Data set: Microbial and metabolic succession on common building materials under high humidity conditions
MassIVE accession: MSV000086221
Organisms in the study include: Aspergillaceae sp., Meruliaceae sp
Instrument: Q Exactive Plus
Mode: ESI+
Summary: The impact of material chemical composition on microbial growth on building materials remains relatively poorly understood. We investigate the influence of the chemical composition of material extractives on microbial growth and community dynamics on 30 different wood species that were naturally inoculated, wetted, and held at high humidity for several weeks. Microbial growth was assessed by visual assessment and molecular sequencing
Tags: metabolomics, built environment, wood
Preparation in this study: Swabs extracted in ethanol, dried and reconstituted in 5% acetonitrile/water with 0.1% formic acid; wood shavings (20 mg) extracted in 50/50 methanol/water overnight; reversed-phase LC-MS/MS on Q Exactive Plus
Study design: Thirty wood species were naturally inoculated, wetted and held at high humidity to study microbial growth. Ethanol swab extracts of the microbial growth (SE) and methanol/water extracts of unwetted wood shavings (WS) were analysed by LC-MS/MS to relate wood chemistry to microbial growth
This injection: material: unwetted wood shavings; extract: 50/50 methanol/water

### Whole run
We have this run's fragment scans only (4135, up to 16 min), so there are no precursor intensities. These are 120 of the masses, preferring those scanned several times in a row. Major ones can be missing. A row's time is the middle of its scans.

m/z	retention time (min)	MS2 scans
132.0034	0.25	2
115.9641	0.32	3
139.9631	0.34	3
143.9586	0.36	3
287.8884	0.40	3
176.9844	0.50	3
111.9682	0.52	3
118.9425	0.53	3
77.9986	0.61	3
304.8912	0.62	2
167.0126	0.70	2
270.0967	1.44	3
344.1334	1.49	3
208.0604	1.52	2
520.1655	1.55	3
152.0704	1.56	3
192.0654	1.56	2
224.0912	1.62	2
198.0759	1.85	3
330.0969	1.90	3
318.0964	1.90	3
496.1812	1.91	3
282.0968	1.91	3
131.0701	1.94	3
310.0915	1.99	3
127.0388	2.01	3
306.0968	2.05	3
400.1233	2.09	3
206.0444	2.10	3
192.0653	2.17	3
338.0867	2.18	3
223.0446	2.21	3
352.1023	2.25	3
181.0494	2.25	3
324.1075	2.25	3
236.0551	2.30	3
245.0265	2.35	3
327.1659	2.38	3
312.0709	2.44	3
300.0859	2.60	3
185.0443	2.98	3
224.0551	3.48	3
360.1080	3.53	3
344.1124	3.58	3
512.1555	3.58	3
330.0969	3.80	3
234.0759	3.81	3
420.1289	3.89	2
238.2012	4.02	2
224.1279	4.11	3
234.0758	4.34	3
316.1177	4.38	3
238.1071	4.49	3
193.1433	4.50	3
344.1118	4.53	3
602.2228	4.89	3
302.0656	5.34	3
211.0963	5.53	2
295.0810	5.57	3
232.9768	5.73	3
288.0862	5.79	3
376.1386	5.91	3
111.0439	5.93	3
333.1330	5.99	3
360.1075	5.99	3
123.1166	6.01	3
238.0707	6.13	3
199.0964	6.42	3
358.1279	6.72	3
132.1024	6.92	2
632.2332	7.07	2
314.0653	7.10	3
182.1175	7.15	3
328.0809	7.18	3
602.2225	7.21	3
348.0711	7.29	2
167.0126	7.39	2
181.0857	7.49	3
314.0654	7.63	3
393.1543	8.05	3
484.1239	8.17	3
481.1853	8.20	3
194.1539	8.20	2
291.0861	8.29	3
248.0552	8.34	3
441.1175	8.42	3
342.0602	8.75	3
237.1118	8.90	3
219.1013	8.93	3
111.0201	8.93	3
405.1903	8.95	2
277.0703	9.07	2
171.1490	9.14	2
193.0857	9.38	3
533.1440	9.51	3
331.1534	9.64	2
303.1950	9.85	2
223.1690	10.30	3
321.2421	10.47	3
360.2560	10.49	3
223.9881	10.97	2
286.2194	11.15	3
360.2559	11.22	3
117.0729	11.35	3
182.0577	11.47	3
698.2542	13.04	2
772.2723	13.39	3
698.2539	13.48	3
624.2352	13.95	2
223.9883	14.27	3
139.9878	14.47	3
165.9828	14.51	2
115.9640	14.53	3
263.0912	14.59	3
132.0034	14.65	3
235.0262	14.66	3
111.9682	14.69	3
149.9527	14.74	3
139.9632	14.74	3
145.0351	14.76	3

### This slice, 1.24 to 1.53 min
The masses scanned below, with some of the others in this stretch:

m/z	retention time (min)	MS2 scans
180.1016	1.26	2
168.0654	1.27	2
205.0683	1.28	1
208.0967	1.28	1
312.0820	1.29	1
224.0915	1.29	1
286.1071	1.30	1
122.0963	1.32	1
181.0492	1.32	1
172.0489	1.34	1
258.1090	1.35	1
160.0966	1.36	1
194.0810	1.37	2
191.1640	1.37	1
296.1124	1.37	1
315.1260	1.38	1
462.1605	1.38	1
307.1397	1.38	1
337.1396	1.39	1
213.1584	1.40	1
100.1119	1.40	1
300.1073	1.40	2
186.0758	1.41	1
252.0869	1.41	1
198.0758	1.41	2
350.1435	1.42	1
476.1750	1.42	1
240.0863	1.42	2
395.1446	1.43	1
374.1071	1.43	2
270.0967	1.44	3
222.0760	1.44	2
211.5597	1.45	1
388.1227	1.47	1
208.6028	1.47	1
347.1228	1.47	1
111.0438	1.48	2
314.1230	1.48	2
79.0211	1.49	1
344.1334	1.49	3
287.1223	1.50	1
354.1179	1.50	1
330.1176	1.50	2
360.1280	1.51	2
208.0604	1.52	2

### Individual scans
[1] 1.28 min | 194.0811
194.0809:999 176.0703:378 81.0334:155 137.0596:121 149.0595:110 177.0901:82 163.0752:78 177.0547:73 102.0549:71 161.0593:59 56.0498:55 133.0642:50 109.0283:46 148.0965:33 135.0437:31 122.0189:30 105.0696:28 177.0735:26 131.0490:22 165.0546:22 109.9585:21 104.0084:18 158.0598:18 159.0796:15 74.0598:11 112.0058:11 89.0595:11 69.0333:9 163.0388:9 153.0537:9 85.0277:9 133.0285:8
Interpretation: Composition C10H12NO3+; not identified further. Confidence 0.99.
Fragment ions:
  56.0498 C3H6N+ (loss of C7H6O3)
  81.0334 C5H5O+ (loss of C5H7NO2)
  102.0549 C4H8NO2+ (loss of C6H4O)
  105.0696 C8H9+ (loss of C2H3NO3)
  109.0283 C6H5O2+ (loss of C4H7NO)
  131.0490 C9H7O+ (loss of CH5NO2)
  133.0642 C9H9O+ (loss of CH3NO2)
  135.0437 C8H7O2+ (loss of C2H5NO)
  137.0596 C8H9O2+ (loss of C2H3NO)
  149.0595 C9H9O2+ (loss of CH3NO)
  158.0598 C10H8NO+ (loss of 2 H2O)
  165.0546 C9H9O3+ (loss of CH3N)
  176.0703 C10H10NO2+ (loss of H2O)
  177.0547 C10H9O3+ (loss of NH3)
  194.0809 C10H12NO3+ precursor

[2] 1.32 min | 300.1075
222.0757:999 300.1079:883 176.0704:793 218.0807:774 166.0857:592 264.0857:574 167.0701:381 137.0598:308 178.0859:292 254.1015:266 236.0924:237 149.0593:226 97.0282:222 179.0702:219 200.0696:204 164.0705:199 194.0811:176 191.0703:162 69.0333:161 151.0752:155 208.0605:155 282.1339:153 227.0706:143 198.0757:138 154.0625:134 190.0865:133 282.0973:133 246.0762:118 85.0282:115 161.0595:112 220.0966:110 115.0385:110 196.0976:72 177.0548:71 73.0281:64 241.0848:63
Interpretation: Likely formula C13H17NO7 ([M+H]+, ion C13H18NO7+). Confidence 0.91.
Fragment ions:
  69.0333 C4H5O+
  73.0281 C3H5O2+
  85.0282 C4H5O2+
  97.0282 C5H5O2+
  115.0385 C5H7O3+ (loss of C8H11NO4)
  137.0598 C8H9O2+ (loss of C5H9NO5)
  149.0593 C9H9O2+ (loss of C4H9NO5)
  151.0752 C9H11O2+ (loss of C4H7NO5)
  154.0625 C8H10O3+•
  161.0595 C10H9O2+ (loss of C3H9NO5)
  164.0705 C9H10NO2+ (loss of C4H8O5)
  166.0857 C9H12NO2+ (loss of C4H6O5)
  167.0701 C9H11O3+ (loss of C4H7NO4)
  176.0704 C10H10NO2+ (loss of C3H8O5)
  177.0548 C10H9O3+ (loss of C3H9NO4)
  178.0859 C10H12NO2+ (loss of C3H6O5)
  179.0702 C10H11O3+ (loss of C3H7NO4)
  190.0865 C11H12NO2+ (loss of C2H6O5)
  191.0703 C11H11O3+ (loss of C2H7NO4)
  194.0811 C10H12NO3+ (loss of C3H6O4)
  198.0757 C9H12NO4+ (loss of C4H6O3)
  200.0696 C12H10NO2+
  208.0605 C10H10NO4+ (loss of C3H8O3)
  218.0807 C12H12NO3+
  220.0966 C12H14NO3+ (loss of CH4O4)
  222.0757 C11H12NO4+ (loss of C2H6O3)
  236.0924 C12H14NO4+ (loss of CH2O2 + H2O)
  246.0762 C13H12NO4+ (loss of 3 H2O)
  254.1015 C12H16NO5+ (loss of CH2O2)
  264.0857 C13H14NO5+ (loss of 2 H2O)
  282.0973 C13H16NO6+ (loss of H2O)
  300.1079 C13H18NO7+ precursor

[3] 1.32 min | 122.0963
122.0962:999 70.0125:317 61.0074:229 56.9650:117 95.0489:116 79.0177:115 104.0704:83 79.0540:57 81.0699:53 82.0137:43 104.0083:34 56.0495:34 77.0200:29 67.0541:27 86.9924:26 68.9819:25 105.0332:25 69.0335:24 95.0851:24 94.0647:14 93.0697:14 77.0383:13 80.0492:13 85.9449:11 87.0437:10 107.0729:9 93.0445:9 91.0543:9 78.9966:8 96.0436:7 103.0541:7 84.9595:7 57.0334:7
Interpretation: Ion formula probably C8H12N+. This spectrum alone may not be enough to confirm it.

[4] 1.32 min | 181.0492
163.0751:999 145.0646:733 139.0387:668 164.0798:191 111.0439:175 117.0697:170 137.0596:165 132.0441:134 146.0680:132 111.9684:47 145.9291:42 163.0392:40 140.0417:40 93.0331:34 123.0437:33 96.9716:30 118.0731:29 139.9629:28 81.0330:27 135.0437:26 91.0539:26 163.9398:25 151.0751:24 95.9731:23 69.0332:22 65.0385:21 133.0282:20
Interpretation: Likely formula C9H8O4 ([M+H]+, ion C9H9O4+).

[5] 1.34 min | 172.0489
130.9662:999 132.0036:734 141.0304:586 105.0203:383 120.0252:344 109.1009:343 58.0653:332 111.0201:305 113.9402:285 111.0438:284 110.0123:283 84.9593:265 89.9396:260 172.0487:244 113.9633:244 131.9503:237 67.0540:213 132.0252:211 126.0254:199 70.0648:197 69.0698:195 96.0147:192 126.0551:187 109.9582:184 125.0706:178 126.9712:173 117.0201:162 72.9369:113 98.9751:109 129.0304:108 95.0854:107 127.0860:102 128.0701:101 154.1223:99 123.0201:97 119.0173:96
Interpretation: By mass alone: 126.0551 C6H8NO2+, 111.0438 C6H7O2+, 67.0540 C5H7+. No formula scored well. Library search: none.

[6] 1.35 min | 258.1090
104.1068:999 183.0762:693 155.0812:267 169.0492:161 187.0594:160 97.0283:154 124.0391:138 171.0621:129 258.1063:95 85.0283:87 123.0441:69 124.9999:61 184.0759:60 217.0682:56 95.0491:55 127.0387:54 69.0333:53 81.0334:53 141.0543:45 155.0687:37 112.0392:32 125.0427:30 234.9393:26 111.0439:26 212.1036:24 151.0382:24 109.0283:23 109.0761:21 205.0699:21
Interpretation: Ion formula probably C8H21NO6P+. A better scan would help confirm this. Confidence 0.71.
Fragment ions:
  69.0333 C4H5O+
  81.0334 C5H5O+
  85.0283 C4H5O2+
  95.0491 C6H7O+
  97.0283 C5H5O2+
  104.1068 C5H14NO+ (loss of C3H7O5P)
  123.0441 C7H7O2+
  124.0391 C6H6NO2+
  124.9999 C2H6O4P+ (loss of C6H15NO2)
  127.0387 C6H7O3+
  141.0543 C7H9O3+

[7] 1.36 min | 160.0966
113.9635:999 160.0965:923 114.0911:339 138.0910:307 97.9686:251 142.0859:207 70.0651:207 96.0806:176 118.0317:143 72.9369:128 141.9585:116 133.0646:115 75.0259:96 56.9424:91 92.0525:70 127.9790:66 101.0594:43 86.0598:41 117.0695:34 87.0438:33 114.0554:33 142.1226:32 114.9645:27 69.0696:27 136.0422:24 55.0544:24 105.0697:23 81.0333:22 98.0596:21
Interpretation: Likely formula C7H13NO3 ([M+H]+, ion C7H14NO3+). Much of the strong signal is not assigned to this ion.

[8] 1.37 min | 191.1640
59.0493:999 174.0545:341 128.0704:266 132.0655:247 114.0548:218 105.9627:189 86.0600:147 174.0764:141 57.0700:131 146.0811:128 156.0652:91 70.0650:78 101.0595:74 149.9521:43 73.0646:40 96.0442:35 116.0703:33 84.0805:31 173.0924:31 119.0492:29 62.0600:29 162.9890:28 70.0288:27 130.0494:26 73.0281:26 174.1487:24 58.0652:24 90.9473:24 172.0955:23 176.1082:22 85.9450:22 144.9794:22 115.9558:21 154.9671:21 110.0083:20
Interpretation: Likely formula C10H22O3 ([M+H]+, ion C10H23O3+). Much of the strong signal is not assigned to this ion.

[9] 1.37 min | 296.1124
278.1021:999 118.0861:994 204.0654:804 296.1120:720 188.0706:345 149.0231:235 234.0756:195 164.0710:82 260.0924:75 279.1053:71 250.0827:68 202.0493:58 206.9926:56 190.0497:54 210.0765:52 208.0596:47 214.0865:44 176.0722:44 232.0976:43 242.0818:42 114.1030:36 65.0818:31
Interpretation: Composition C14H18NO6+; not identified further. Confidence 0.99.
Fragment ions:
  118.0861 C5H12NO2+ (loss of C9H6O4)
  149.0231 C8H5O3+ (loss of C6H13NO3)
  164.0710 C9H10NO2+ (loss of C5H8O4)
  188.0706 C11H10NO2+ (loss of C3H8O4)
  190.0497 C10H8NO3+ (loss of C4H10O3)
  202.0493 C11H8NO3+
  204.0654 C11H10NO3+ (loss of C3H8O3)
  208.0596 C10H10NO4+ (loss of C4H8O2)
  210.0765 C10H12NO4+ (loss of C4H6O2)
  214.0865 C13H12NO2+
  232.0976 C13H14NO3+ (loss of CH2O2 + H2O)
  234.0756 C12H12NO4+ (loss of C2H6O2)
  242.0818 C14H12NO3+ (loss of 3 H2O)
  260.0924 C14H14NO4+ (loss of 2 H2O)
  278.1021 C14H16NO5+ (loss of H2O)
  296.1120 C14H18NO6+ precursor

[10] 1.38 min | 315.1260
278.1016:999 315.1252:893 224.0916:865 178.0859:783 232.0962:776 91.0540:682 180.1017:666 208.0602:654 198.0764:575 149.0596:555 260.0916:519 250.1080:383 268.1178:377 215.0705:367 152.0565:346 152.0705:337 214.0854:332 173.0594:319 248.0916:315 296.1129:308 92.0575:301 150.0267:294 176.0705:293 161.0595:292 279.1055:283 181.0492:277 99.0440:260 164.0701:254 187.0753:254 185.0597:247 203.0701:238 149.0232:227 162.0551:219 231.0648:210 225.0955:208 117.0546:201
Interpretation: Likely formula C14H19NO7 ([M+H]+, ion C14H20NO7+). What was isolated is the M+1 isotope of that ion. Confidence 0.82.

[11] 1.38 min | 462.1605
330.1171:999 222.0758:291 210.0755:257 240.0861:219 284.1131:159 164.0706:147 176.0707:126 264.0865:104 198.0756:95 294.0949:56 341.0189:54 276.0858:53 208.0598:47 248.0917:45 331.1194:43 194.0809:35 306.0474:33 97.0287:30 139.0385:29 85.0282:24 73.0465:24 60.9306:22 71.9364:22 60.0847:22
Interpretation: Ion formula probably C19H28NO12+. Confidence 0.69.
Fragment ions:
  164.0706 C9H10NO2+
  176.0707 C10H10NO2+
  198.0756 C9H12NO4+
  208.0598 C10H10NO4+
  210.0755 C10H12NO4+
  222.0758 C11H12NO4+
  240.0861 C11H14NO5+
  248.0917 C13H14NO4+
  264.0865 C13H14NO5+ (loss of C6H14O7)
  284.1131 C13H18NO6+ (loss of C6H10O6)
  330.1171 C14H20NO8+ (loss of C5H8O4)

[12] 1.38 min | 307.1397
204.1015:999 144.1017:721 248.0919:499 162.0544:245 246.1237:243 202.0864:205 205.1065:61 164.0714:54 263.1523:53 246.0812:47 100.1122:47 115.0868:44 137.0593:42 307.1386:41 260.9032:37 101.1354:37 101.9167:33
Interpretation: Ranked ion formulas (unconfirmed): C14H19N4O4+ 0.81. If right, neutral C14H18N4O4, [M+H]+. Under C14H19N4O4+: peaks explained: 248.0919 C13H14NO4+, 246.1237 C13H16N3O2+, 204.1015 C12H14NO2+, 202.0864 C12H12NO2+, 164.0714 C9H10NO2+, 162.0544 C9H8NO2+, 144.1017 C7H14NO2+, 137.0593 C8H9O2+, 115.0868 C5H11N2O+, 100.1122 C6H14N+. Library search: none.

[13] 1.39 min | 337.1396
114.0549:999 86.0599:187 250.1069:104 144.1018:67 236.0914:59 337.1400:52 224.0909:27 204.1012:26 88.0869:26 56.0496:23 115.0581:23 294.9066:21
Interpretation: Composition C16H21N2O6+; not identified further. This ion alone may not settle the call. Confidence 0.94.
Fragment ions:
  86.0599 C4H8NO+
  114.0549 C5H8NO2+
  144.1018 C7H14NO2+ (loss of C9H7NO4)
  236.0914 C12H14NO4+ (loss of C4H7NO2)
  250.1069 C13H16NO4+ (loss of C3H5NO2)
  337.1400 C16H21N2O6+ precursor

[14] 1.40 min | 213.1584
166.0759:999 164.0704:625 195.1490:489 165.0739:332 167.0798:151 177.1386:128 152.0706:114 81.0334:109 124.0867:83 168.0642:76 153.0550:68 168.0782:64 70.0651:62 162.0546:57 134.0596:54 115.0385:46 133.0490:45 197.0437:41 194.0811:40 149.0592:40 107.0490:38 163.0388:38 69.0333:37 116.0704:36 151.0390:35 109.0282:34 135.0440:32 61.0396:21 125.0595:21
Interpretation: By mass alone: 81.0334 C5H5O+, 70.0651 C4H8N+. No formula scored well. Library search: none.

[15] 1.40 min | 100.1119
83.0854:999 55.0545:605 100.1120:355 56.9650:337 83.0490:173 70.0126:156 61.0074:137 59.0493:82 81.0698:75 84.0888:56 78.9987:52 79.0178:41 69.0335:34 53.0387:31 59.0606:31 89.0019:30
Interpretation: Composition C6H14N+; not identified further. Confidence 0.99. Class: Organonitrogen compounds.
Fragment ions:
  55.0545 C4H7+ (loss of C2H7N)
  83.0854 C6H11+ (loss of NH3)
  100.1120 C6H14N+ precursor

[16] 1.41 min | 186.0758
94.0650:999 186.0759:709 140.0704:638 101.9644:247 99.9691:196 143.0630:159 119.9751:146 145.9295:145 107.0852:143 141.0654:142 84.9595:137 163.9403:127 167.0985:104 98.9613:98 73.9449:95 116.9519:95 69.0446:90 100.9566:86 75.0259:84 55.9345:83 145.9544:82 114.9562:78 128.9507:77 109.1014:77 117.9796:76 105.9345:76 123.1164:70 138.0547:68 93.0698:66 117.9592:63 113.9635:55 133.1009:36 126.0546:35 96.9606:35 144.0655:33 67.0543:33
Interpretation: Likely formula C8H11NO4 ([M+H]+, ion C8H12NO4+). Confidence 0.93.
Fragment ions:
  93.0698 C7H9+ (loss of CH3NO4)
  94.0650 C6H8N+ (loss of C2H4O4)
  138.0547 C7H8NO2+ (loss of CH4O2)
  140.0704 C7H10NO2+ (loss of CH2O2)
  186.0759 C8H12NO4+ precursor

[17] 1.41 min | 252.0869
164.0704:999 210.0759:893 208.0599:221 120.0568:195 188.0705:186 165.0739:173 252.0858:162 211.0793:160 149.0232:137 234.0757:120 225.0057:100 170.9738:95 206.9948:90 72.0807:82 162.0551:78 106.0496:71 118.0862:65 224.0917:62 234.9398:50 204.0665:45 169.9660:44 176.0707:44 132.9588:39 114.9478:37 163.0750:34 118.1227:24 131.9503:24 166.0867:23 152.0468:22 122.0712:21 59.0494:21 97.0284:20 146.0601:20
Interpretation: Likely formula C12H13NO5 ([M+H]+, ion C12H14NO5+). Confidence 0.96.
Fragment ions:
  72.0807 C4H10N+ (loss of C8H4O5)
  106.0496 C3H8NO3+ (loss of C9H6O2)
  120.0568 C8H8O+•
  149.0232 C8H5O3+ (loss of C4H9NO2)
  162.0551 C9H8NO2+ (loss of C3H6O3)
  164.0704 C9H10NO2+ (loss of C3H4O3)
  176.0707 C10H10NO2+ (loss of C2H4O3)
  188.0705 C11H10NO2+ (loss of CH2O2 + H2O)
  208.0599 C10H10NO4+ (loss of C2H4O)
  210.0759 C10H12NO4+ (loss of C2H2O)
  224.0917 C11H14NO4+ (loss of CO)
  234.0757 C12H12NO4+ (loss of H2O)
  252.0858 C12H14NO5+ precursor

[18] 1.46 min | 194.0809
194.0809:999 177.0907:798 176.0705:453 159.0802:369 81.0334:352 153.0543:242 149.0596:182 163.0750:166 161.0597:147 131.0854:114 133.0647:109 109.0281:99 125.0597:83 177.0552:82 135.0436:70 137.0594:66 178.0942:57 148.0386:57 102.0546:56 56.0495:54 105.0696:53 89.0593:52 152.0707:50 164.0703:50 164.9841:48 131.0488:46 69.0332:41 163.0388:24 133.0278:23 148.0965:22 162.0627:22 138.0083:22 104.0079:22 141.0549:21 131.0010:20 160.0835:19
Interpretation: Ion formula probably C10H12NO3+. Confidence 0.79.
Fragment ions:
  56.0495 C3H6N+ (loss of C7H6O3)
  69.0332 C4H5O+ (loss of C6H7NO2)
  81.0334 C5H5O+ (loss of C5H7NO2)
  89.0593 C4H9O2+ (loss of C6H3NO)
  102.0546 C4H8NO2+ (loss of C6H4O)
  105.0696 C8H9+ (loss of C2H3NO3)
  109.0281 C6H5O2+ (loss of C4H7NO)
  125.0597 C7H9O2+ (loss of C3H3NO)
  131.0488 C9H7O+ (loss of CH5NO2)
  133.0647 C9H9O+ (loss of CH3NO2)
  135.0436 C8H7O2+ (loss of C2H5NO)
  137.0594 C8H9O2+ (loss of C2H3NO)
  148.0386 C8H6NO2+ (loss of C2H6O)
  149.0596 C9H9O2+ (loss of CH3NO)
  152.0707 C8H10NO2+ (loss of C2H2O)
  153.0543 C8H9O3+ (loss of C2H3N)
  164.0703 C9H10NO2+ (loss of CH2O)
  176.0705 C10H10NO2+ (loss of H2O)
  177.0552 C10H9O3+ (loss of NH3)
  194.0809 C10H12NO3+ precursor

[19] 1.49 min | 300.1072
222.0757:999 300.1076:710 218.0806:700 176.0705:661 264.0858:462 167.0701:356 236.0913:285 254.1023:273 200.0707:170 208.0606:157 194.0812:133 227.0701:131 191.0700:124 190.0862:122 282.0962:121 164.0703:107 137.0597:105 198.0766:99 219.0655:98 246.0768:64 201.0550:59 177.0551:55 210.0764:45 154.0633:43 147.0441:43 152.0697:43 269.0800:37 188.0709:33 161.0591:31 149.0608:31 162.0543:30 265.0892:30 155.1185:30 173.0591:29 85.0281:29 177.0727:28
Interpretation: Likely formula C13H17NO7 ([M+H]+, ion C13H18NO7+). Confidence 0.91.
Fragment ions:
  137.0597 C8H9O2+ (loss of C5H9NO5)
  147.0441 C9H7O2+ (loss of C4H11NO5)
  152.0697 C8H10NO2+ (loss of C5H8O5)
  164.0703 C9H10NO2+ (loss of C4H8O5)
  167.0701 C9H11O3+ (loss of C4H7NO4)
  176.0705 C10H10NO2+ (loss of C3H8O5)
  177.0551 C10H9O3+ (loss of C3H9NO4)
  190.0862 C11H12NO2+ (loss of C2H6O5)
  191.0700 C11H11O3+ (loss of C2H7NO4)
  194.0812 C10H12NO3+ (loss of C3H6O4)
  198.0766 C9H12NO4+ (loss of C4H6O3)
  200.0707 C12H10NO2+
  201.0550 C12H9O3+
  208.0606 C10H10NO4+ (loss of C3H8O3)
  210.0764 C10H12NO4+ (loss of C3H6O3)
  218.0806 C12H12NO3+
  219.0655 C12H11O4+
  222.0757 C11H12NO4+ (loss of C2H6O3)
  236.0913 C12H14NO4+ (loss of CH2O2 + H2O)
  246.0768 C13H12NO4+ (loss of 3 H2O)
  254.1023 C12H16NO5+ (loss of CH2O2)
  264.0858 C13H14NO5+ (loss of 2 H2O)
  282.0962 C13H16NO6+ (loss of H2O)
  300.1076 C13H18NO7+ precursor

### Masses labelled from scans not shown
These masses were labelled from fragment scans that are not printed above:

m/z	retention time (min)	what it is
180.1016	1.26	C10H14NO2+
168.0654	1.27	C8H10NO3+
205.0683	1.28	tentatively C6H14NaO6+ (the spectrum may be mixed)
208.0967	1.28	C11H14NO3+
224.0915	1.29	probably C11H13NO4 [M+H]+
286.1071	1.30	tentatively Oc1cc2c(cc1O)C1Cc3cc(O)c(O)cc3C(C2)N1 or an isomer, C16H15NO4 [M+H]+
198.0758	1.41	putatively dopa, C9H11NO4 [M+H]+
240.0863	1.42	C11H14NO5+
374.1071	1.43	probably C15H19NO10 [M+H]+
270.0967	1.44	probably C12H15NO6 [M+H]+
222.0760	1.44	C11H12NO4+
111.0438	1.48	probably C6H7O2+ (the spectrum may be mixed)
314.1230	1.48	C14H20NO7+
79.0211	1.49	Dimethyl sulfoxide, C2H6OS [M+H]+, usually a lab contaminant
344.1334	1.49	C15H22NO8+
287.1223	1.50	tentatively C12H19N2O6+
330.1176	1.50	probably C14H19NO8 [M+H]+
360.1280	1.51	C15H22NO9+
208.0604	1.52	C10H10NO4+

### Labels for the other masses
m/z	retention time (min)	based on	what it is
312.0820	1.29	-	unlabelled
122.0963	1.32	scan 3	tentatively C8H12N+
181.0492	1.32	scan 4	probably C9H8O4 [M+H]+
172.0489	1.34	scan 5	unlabelled
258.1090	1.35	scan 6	tentatively C8H21NO6P+
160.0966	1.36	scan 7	probably C7H13NO3 [M+H]+ (the spectrum may be mixed)
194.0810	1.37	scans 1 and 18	C10H12NO3+
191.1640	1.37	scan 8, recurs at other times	probably C10H22O3 [M+H]+ (the spectrum may be mixed) (perhaps background, or a peak's tail)
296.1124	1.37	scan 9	C14H18NO6+
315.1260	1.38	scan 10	perhaps an isotope peak of C14H20NO7+
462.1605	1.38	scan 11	tentatively C19H28NO12+
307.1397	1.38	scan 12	unlabelled
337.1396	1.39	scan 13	probably C16H21N2O6+
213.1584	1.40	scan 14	unlabelled
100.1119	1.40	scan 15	C6H14N+
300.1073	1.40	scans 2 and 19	probably C13H17NO7 [M+H]+
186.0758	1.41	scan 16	probably C8H11NO4 [M+H]+
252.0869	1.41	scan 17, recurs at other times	probably C12H13NO5 [M+H]+ (perhaps background, or a peak's tail)
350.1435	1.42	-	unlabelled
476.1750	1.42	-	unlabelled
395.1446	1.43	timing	probably [2M+H]+ of the molecule that gives 198.0758 (putatively dopa)
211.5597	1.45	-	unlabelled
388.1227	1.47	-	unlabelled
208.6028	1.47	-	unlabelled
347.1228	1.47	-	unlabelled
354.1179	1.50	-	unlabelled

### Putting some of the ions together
- At 1.41 min, 2 masses probably come from one molecule, putatively dopa (C9H11NO4): 198.0758 [M+H]+ and 395.1446 [2M+H]+.